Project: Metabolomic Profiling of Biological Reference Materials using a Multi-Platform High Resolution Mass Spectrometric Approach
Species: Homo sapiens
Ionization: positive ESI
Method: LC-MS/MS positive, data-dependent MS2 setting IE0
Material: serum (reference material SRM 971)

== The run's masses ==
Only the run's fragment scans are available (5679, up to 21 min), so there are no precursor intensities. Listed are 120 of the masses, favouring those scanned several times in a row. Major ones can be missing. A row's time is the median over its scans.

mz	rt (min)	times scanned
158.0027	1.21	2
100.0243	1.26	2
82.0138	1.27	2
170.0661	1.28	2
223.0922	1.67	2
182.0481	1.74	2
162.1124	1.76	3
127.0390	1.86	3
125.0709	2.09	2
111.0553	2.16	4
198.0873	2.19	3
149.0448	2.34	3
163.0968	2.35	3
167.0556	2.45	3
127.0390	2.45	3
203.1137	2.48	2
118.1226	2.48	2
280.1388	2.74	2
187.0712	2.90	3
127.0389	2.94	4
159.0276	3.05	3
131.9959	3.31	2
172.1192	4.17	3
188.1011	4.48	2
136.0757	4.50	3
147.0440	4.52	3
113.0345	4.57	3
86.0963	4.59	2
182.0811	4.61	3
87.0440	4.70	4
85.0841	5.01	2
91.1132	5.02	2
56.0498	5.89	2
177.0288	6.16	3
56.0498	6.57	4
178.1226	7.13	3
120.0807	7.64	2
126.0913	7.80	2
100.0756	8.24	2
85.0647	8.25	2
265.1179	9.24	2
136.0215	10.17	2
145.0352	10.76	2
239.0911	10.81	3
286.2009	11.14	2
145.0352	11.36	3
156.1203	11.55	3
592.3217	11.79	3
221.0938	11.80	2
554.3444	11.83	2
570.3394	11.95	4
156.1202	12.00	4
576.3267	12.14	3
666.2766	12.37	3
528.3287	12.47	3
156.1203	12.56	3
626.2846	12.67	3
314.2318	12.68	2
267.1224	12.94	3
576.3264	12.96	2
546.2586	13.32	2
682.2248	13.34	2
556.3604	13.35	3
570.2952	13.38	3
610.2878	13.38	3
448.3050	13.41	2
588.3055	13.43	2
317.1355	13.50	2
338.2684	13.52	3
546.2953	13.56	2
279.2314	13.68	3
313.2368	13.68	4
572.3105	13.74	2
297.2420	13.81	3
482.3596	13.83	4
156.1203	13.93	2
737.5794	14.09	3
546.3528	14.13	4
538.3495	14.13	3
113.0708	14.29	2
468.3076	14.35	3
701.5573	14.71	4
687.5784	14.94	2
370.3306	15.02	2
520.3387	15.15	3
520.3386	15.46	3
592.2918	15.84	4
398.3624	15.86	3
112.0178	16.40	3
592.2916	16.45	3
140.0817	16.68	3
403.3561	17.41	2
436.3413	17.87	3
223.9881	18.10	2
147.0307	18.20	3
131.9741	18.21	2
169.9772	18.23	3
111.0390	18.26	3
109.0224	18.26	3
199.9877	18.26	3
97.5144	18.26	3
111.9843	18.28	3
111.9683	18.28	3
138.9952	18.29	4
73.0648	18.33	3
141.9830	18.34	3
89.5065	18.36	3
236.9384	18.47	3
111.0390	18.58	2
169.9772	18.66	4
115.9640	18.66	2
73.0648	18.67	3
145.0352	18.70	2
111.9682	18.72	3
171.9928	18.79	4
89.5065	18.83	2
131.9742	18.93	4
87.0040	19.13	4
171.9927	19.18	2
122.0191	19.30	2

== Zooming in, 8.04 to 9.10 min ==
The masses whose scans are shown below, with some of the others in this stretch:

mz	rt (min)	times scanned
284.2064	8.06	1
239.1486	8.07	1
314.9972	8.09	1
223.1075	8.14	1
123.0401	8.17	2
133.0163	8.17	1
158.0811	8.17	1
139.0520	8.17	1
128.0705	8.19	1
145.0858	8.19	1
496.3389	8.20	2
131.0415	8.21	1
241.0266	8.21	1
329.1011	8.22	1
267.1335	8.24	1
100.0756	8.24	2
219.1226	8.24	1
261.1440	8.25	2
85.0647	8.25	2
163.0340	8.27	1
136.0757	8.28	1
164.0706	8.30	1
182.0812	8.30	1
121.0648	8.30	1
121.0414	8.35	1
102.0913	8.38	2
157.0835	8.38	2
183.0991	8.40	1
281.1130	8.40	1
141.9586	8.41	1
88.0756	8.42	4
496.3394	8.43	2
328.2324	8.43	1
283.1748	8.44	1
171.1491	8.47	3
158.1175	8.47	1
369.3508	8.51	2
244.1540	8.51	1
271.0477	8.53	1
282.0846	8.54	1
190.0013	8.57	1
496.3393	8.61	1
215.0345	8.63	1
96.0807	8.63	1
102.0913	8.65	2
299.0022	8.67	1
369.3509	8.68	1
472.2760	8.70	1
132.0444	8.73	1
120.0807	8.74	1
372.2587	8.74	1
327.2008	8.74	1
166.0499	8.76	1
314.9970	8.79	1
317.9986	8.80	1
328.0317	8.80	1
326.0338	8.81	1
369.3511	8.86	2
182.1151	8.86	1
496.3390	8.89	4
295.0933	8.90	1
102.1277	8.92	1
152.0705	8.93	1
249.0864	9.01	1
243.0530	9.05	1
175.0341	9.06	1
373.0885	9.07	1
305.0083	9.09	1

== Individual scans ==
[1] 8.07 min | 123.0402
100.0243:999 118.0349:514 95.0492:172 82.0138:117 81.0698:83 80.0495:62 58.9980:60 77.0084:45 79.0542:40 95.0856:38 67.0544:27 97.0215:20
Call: Probably not a sample metabolite as such: magnesium adduct ion, MgC4H7N2O+. Confidence 0.92.

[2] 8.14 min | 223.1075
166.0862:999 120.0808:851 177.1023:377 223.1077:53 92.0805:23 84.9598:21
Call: Glycyl-phenylalanine, NCC(=O)NC(Cc1ccccc1)C(=O)O or a close isomer (C11H14N2O3, [M+H]+). Confidence 0.93.
Peak formulas, by exact mass: 120.0808 C8H10N+ | 166.0862 C9H12NO2+ | 177.1023 C10H13N2O+ | 223.1077 C11H15N2O3+ (precursor)

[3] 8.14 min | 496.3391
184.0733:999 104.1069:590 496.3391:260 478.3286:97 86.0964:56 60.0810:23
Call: Level 3: LPC 16:0 | C24H50NO7P | [M+H]+.
Peak formulas, by exact mass: 86.0964 C5H12N+ | 104.1069 C5H14NO+ | 184.0733 C5H15NO4P+ | 478.3286 C24H49NO6P+ | 496.3391 C24H51NO7P+ (precursor)

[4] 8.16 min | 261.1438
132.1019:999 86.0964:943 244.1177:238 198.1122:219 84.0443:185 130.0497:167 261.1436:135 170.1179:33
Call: gamma-Glutamylleucine, C11H20N2O5, [M+H]+, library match (level 2). SMILES CC(C)CC(N=C(O)CCC(N)C(=O)O)C(=O)O Isomers are not excluded.
Peak formulas, by exact mass: 84.0443 C4H6NO+ | 86.0964 C5H12N+ | 130.0497 C5H8NO3+ | 132.1019 C6H14NO2+ | 170.1179 C9H16NO2+ | 198.1122 C10H16NO3+ | 244.1177 C11H18NO5+ | 261.1436 C11H21N2O5+ (precursor)

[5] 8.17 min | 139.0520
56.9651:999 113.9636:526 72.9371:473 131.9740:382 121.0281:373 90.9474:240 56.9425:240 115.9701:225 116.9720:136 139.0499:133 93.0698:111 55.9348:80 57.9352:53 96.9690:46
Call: Reads as inorganic or metal-containing ion. Confidence 0.80.

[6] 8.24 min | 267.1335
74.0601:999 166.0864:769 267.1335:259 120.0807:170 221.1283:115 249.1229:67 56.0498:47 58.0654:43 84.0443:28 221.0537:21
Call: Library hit: H-Thr-Phe-OH; C13H18N2O4; [M+H]+; CC(O)C(N)C(=O)NC(Cc1ccccc1)C(=O)O.
Peak formulas, by exact mass: 56.0498 C3H6N+ | 58.0654 C3H8N+ | 74.0601 C3H8NO+ | 84.0443 C4H6NO+ | 120.0807 C8H10N+ phenylalanine immonium | 166.0864 C9H12NO2+ | 221.1283 C12H17N2O2+ | 249.1229 C13H17N2O3+ | 267.1335 C13H19N2O4+ (precursor)

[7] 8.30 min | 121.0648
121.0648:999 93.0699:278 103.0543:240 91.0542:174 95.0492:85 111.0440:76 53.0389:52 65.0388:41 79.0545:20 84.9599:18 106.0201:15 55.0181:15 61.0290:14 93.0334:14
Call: Ion formula C8H9O+; adduct and structure open. Confidence 1.00.
Peak formulas, by exact mass: 53.0389 C4H5+ | 55.0181 C3H3O+ | 65.0388 C5H5+ | 79.0545 C6H7+ | 91.0542 C7H7+ | 93.0334 C6H5O+ | 93.0699 C7H9+ | 95.0492 C6H7O+ | 103.0543 C8H7+ | 121.0648 C8H9O+ (precursor)

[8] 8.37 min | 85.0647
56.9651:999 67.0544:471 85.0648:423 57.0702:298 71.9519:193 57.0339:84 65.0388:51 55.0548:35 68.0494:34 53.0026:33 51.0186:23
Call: Likely formula C5H8O ([M+H]+, ion C5H9O+).

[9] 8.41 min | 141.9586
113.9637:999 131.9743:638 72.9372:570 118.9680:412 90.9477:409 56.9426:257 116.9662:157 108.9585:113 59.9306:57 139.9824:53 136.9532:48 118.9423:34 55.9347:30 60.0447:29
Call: Reads as inorganic or metal-containing ion. Confidence 0.80.

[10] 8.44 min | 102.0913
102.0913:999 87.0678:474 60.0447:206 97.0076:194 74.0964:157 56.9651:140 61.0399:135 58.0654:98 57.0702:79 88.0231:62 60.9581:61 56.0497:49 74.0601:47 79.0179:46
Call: Ion formula C5H12NO+; adduct and structure open. Confidence 0.98.
Peak formulas, by exact mass: 56.0497 C3H6N+ | 57.0702 C4H9+ | 58.0654 C3H8N+ | 60.0447 C2H6NO+ | 74.0601 C3H8NO+ | 74.0964 C4H12N+ | 102.0913 C5H12NO+ (precursor)

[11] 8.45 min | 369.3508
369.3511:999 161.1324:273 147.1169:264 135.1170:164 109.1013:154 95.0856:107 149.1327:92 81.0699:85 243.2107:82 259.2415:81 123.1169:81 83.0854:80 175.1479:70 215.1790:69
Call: Ion formula C27H45+; adduct and structure open. Confidence 1.00.
Peak formulas, by exact mass: 81.0699 C6H9+ | 83.0854 C6H11+ | 95.0856 C7H11+ | 109.1013 C8H13+ | 123.1169 C9H15+ | 135.1170 C10H15+ | 147.1169 C11H15+ | 149.1327 C11H17+ | 161.1324 C12H17+ | 175.1479 C13H19+ | 215.1790 C16H23+ | 243.2107 C18H27+ | 259.2415 C19H31+ | 369.3511 C27H45+ (precursor)

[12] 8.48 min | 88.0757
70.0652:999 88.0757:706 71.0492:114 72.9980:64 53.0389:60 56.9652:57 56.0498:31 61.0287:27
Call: Likely formula C4H9NO ([M+H]+, ion C4H10NO+). Confidence 0.96.
Structure candidates for C4H9NO [M+H]+, most likely first: 3-iminobutan-2-ol, CC(=N)C(C)O (10%) | 4-iminobutan-2-ol, CC(O)CC=N (8%) | 4-iminobutan-1-ol, N=CCCCO (5%) | something else (77%)
Peak formulas, by exact mass: 53.0389 C4H5+ | 70.0652 C4H8N+ | 71.0492 C4H7O+ | 88.0757 C4H10NO+ (precursor)

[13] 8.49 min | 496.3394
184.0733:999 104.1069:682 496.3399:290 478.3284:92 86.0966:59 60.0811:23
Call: lysophosphatidylcholine; LPC 16:0; C24H50NO7P; [M+H]+.
Peak formulas, by exact mass: 86.0966 C5H12N+ | 104.1069 C5H14NO+ | 184.0733 C5H15NO4P+ | 478.3284 C24H49NO6P+ | 496.3399 C24H51NO7P+ (precursor)

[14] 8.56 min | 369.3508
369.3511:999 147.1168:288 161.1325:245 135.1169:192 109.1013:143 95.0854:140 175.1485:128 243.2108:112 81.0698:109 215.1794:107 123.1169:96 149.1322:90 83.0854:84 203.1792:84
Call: Ion formula C27H45+; adduct and structure open. Confidence 1.00.
Peak formulas, by exact mass: 81.0698 C6H9+ | 83.0854 C6H11+ | 95.0854 C7H11+ | 109.1013 C8H13+ | 123.1169 C9H15+ | 135.1169 C10H15+ | 147.1168 C11H15+ | 149.1322 C11H17+ | 161.1325 C12H17+ | 175.1485 C13H19+ | 203.1792 C15H23+ | 215.1794 C16H23+ | 243.2108 C18H27+ | 369.3511 C27H45+ (precursor)

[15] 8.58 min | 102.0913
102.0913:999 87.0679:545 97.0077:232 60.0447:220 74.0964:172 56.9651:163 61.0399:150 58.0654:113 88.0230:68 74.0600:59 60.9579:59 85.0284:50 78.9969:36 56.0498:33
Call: Ion formula C5H12NO+; adduct and structure open. Confidence 0.98.
Peak formulas, by exact mass: 56.0498 C3H6N+ | 58.0654 C3H8N+ | 60.0447 C2H6NO+ | 74.0600 C3H8NO+ | 74.0964 C4H12N+ | 102.0913 C5H12NO+ (precursor)

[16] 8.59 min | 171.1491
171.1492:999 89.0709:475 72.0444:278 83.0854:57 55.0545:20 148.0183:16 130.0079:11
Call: Likely formula C9H18N2O ([M+H]+, ion C9H19N2O+). Confidence 0.90.
Structure candidates for C9H18N2O [M+H]+, most likely first: 3-Cyclohexyl-1,1-dimethylurea, CN(C)C(=O)NC1CCCCC1 (28%) | something else (72%)
Peak formulas, by exact mass: 55.0545 C4H7+ | 72.0444 C3H6NO+ | 83.0854 C6H11+ | 89.0709 C3H9N2O+ | 171.1492 C9H19N2O+ (precursor)

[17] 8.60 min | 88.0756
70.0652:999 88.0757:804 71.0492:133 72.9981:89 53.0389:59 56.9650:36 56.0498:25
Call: Ion formula C4H10NO+; adduct and structure open. Confidence 1.00.
Peak formulas, by exact mass: 53.0389 C4H5+ | 70.0652 C4H8N+ | 71.0492 C4H7O+ | 88.0757 C4H10NO+ (precursor)

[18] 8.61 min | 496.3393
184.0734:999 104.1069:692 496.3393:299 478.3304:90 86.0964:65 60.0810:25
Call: Lipid: LPC 16:0 (C24H50NO7P, [M+H]+). The spectrum gives chain length, not branching or attachment site.
Peak formulas, by exact mass: 86.0964 C5H12N+ | 104.1069 C5H14NO+ | 184.0734 C5H15NO4P+ | 478.3304 C24H49NO6P+ | 496.3393 C24H51NO7P+ (precursor)

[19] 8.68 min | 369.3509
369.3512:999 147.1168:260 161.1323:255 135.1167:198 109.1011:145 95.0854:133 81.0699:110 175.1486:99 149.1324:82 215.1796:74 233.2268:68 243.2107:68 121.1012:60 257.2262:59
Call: Ion formula C27H45+; adduct and structure open. Confidence 1.00.
Peak formulas, by exact mass: 81.0699 C6H9+ | 95.0854 C7H11+ | 109.1011 C8H13+ | 121.1012 C9H13+ | 135.1167 C10H15+ | 147.1168 C11H15+ | 149.1324 C11H17+ | 161.1323 C12H17+ | 175.1486 C13H19+ | 215.1796 C16H23+ | 233.2268 C17H29+ | 243.2107 C18H27+ | 257.2262 C19H29+ | 369.3512 C27H45+ (precursor)

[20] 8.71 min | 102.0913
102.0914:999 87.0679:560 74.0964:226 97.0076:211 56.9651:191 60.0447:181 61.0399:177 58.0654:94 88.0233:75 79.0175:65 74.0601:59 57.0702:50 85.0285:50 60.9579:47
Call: Ion formula C5H12NO+; adduct and structure open. Confidence 0.98.
Peak formulas, by exact mass: 57.0702 C4H9+ | 58.0654 C3H8N+ | 60.0447 C2H6NO+ | 74.0601 C3H8NO+ | 74.0964 C4H12N+ | 102.0914 C5H12NO+ (precursor)

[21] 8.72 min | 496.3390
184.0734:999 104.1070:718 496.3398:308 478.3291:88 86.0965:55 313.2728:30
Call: Lipid: LPC 16:0 (C24H50NO7P, [M+H]+).
Peak formulas, by exact mass: 86.0965 C5H12N+ | 104.1070 C5H14NO+ | 184.0734 C5H15NO4P+ | 478.3291 C24H49NO6P+ | 496.3398 C24H51NO7P+ (precursor)

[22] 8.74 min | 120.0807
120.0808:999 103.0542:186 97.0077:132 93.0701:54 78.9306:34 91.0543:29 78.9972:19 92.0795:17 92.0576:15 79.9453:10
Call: Ion formula C8H10N+; adduct and structure open. Confidence 1.00.
Peak formulas, by exact mass: 91.0543 C7H7+ | 93.0701 C7H9+ | 103.0542 C8H7+ | 120.0808 C8H10N+ (precursor)

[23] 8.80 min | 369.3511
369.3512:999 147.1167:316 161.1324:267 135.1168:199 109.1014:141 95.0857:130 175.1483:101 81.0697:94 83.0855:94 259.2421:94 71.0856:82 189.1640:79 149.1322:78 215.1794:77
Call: Ion formula C27H45+; adduct and structure open. Confidence 1.00.
Peak formulas, by exact mass: 71.0856 C5H11+ | 81.0697 C6H9+ | 83.0855 C6H11+ | 95.0857 C7H11+ | 109.1014 C8H13+ | 135.1168 C10H15+ | 147.1167 C11H15+ | 149.1322 C11H17+ | 161.1324 C12H17+ | 175.1483 C13H19+ | 189.1640 C14H21+ | 215.1794 C16H23+ | 259.2421 C19H31+ | 369.3512 C27H45+ (precursor)

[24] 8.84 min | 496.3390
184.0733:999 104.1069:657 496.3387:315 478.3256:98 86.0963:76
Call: Lipid: LPC 16:0 (C24H50NO7P, [M+H]+). The spectrum gives chain length, not branching or attachment site.
Peak formulas, by exact mass: 86.0963 C5H12N+ | 104.1069 C5H14NO+ | 184.0733 C5H15NO4P+ | 496.3387 C24H51NO7P+ (precursor)

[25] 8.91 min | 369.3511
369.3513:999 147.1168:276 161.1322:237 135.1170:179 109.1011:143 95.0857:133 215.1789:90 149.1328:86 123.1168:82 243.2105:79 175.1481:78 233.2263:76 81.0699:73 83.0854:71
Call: Ion formula C27H45+; adduct and structure open. Confidence 1.00.
Peak formulas, by exact mass: 81.0699 C6H9+ | 83.0854 C6H11+ | 95.0857 C7H11+ | 109.1011 C8H13+ | 123.1168 C9H15+ | 135.1170 C10H15+ | 147.1168 C11H15+ | 149.1328 C11H17+ | 161.1322 C12H17+ | 175.1481 C13H19+ | 215.1789 C16H23+ | 233.2263 C17H29+ | 243.2105 C18H27+ | 369.3513 C27H45+ (precursor)

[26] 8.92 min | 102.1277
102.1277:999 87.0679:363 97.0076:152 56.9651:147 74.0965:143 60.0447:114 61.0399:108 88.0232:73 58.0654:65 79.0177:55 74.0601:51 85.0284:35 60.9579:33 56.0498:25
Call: Ion formula probably C6H16N+.

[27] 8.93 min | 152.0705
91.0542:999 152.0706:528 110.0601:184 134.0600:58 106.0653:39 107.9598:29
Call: Ion formula C8H10NO2+; adduct and structure open. Confidence 1.00.
Peak formulas, by exact mass: 91.0542 C7H7+ | 110.0601 C6H8NO+ | 134.0600 C8H8NO+ | 152.0706 C8H10NO2+ (precursor)

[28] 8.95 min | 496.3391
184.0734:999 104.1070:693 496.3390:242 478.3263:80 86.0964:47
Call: [M+H]+ of LPC 16:0, C24H50NO7P (rule-based lipid annotation).
Peak formulas, by exact mass: 86.0964 C5H12N+ | 104.1070 C5H14NO+ | 184.0734 C5H15NO4P+ | 496.3390 C24H51NO7P+ (precursor)

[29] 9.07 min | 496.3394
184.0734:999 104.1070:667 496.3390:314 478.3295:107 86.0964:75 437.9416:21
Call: lysophosphatidylcholine; LPC 16:0; C24H50NO7P; [M+H]+. Branching and the place of the chain on the backbone are not determined.
Peak formulas, by exact mass: 86.0964 C5H12N+ | 104.1070 C5H14NO+ | 184.0734 C5H15NO4P+ | 478.3295 C24H49NO6P+ | 496.3390 C24H51NO7P+ (precursor)

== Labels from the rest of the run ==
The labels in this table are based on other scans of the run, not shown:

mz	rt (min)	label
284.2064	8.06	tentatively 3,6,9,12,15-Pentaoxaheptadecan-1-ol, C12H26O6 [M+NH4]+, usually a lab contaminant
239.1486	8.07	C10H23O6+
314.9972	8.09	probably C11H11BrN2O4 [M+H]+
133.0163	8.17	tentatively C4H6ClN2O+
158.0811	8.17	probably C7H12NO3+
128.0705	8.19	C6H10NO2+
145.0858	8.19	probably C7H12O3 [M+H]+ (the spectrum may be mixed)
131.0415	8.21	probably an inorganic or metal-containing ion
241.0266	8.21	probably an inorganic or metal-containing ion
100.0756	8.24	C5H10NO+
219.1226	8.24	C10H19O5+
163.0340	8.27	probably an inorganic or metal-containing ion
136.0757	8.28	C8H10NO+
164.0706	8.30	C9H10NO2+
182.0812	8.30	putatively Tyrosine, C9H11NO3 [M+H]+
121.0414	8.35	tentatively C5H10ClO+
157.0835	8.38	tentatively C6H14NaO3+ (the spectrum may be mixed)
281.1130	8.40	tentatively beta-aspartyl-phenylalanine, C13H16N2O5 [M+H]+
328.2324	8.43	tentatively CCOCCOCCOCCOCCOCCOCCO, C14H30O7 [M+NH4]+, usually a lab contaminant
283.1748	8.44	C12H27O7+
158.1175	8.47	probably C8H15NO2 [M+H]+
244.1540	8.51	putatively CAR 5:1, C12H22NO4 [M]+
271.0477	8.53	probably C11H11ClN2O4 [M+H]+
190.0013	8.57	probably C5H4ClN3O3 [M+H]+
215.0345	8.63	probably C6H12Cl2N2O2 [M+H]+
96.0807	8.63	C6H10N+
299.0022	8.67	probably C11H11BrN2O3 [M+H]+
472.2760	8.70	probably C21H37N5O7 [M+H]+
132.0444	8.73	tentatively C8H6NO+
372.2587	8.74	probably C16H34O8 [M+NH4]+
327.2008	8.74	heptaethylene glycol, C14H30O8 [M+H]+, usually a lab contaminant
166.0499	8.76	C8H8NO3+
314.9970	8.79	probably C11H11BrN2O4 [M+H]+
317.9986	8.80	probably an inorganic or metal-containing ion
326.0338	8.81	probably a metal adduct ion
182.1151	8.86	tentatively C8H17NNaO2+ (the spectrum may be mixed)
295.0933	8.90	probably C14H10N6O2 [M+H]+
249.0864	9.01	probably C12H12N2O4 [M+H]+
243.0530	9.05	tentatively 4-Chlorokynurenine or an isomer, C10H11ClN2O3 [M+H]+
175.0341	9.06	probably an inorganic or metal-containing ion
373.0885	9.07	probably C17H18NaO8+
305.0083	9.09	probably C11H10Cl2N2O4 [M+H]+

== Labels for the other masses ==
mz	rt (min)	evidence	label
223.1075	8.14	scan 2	Glycyl-phenylalanine or an isomer, C11H14N2O3 [M+H]+
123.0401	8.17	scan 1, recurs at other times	probably a magnesium adduct ion (perhaps background, or a peak's tail)
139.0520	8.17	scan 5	probably an inorganic or metal-containing ion
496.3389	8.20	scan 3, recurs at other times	LPC 16:0, C24H50NO7P [M+H]+ (perhaps background, or a peak's tail)
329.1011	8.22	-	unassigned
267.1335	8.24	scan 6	putatively H-Thr-Phe-OH, C13H18N2O4 [M+H]+
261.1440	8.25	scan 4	putatively gamma-Glutamylleucine or an isomer, C11H20N2O5 [M+H]+
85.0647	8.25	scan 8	probably C5H8O [M+H]+
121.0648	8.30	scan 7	C8H9O+
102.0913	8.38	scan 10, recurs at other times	C5H12NO+ (perhaps background, or a peak's tail)
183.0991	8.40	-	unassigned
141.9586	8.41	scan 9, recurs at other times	probably an inorganic or metal-containing ion (perhaps background, or a peak's tail)
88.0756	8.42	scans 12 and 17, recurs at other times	probably C4H9NO [M+H]+ (perhaps background, or a peak's tail)
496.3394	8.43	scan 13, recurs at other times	LPC 16:0, C24H50NO7P [M+H]+ (perhaps background, or a peak's tail)
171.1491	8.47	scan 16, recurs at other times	probably C9H18N2O [M+H]+ (perhaps background, or a peak's tail)
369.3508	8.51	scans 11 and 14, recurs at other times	C27H45+ (perhaps background, or a peak's tail)
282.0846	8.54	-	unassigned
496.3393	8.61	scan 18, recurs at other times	LPC 16:0, C24H50NO7P [M+H]+ (perhaps background, or a peak's tail)
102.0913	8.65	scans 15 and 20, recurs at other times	C5H12NO+ (perhaps background, or a peak's tail)
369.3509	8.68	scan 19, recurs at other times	C27H45+ (perhaps background, or a peak's tail)
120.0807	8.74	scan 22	C8H10N+
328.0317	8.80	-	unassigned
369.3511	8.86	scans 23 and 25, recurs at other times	C27H45+ (perhaps background, or a peak's tail)
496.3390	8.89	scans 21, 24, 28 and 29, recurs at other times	LPC 16:0, C24H50NO7P [M+H]+ (perhaps background, or a peak's tail)
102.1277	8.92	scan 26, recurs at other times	tentatively C6H16N+ (perhaps background, or a peak's tail)
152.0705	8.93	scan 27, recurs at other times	C8H10NO2+ (perhaps background, or a peak's tail)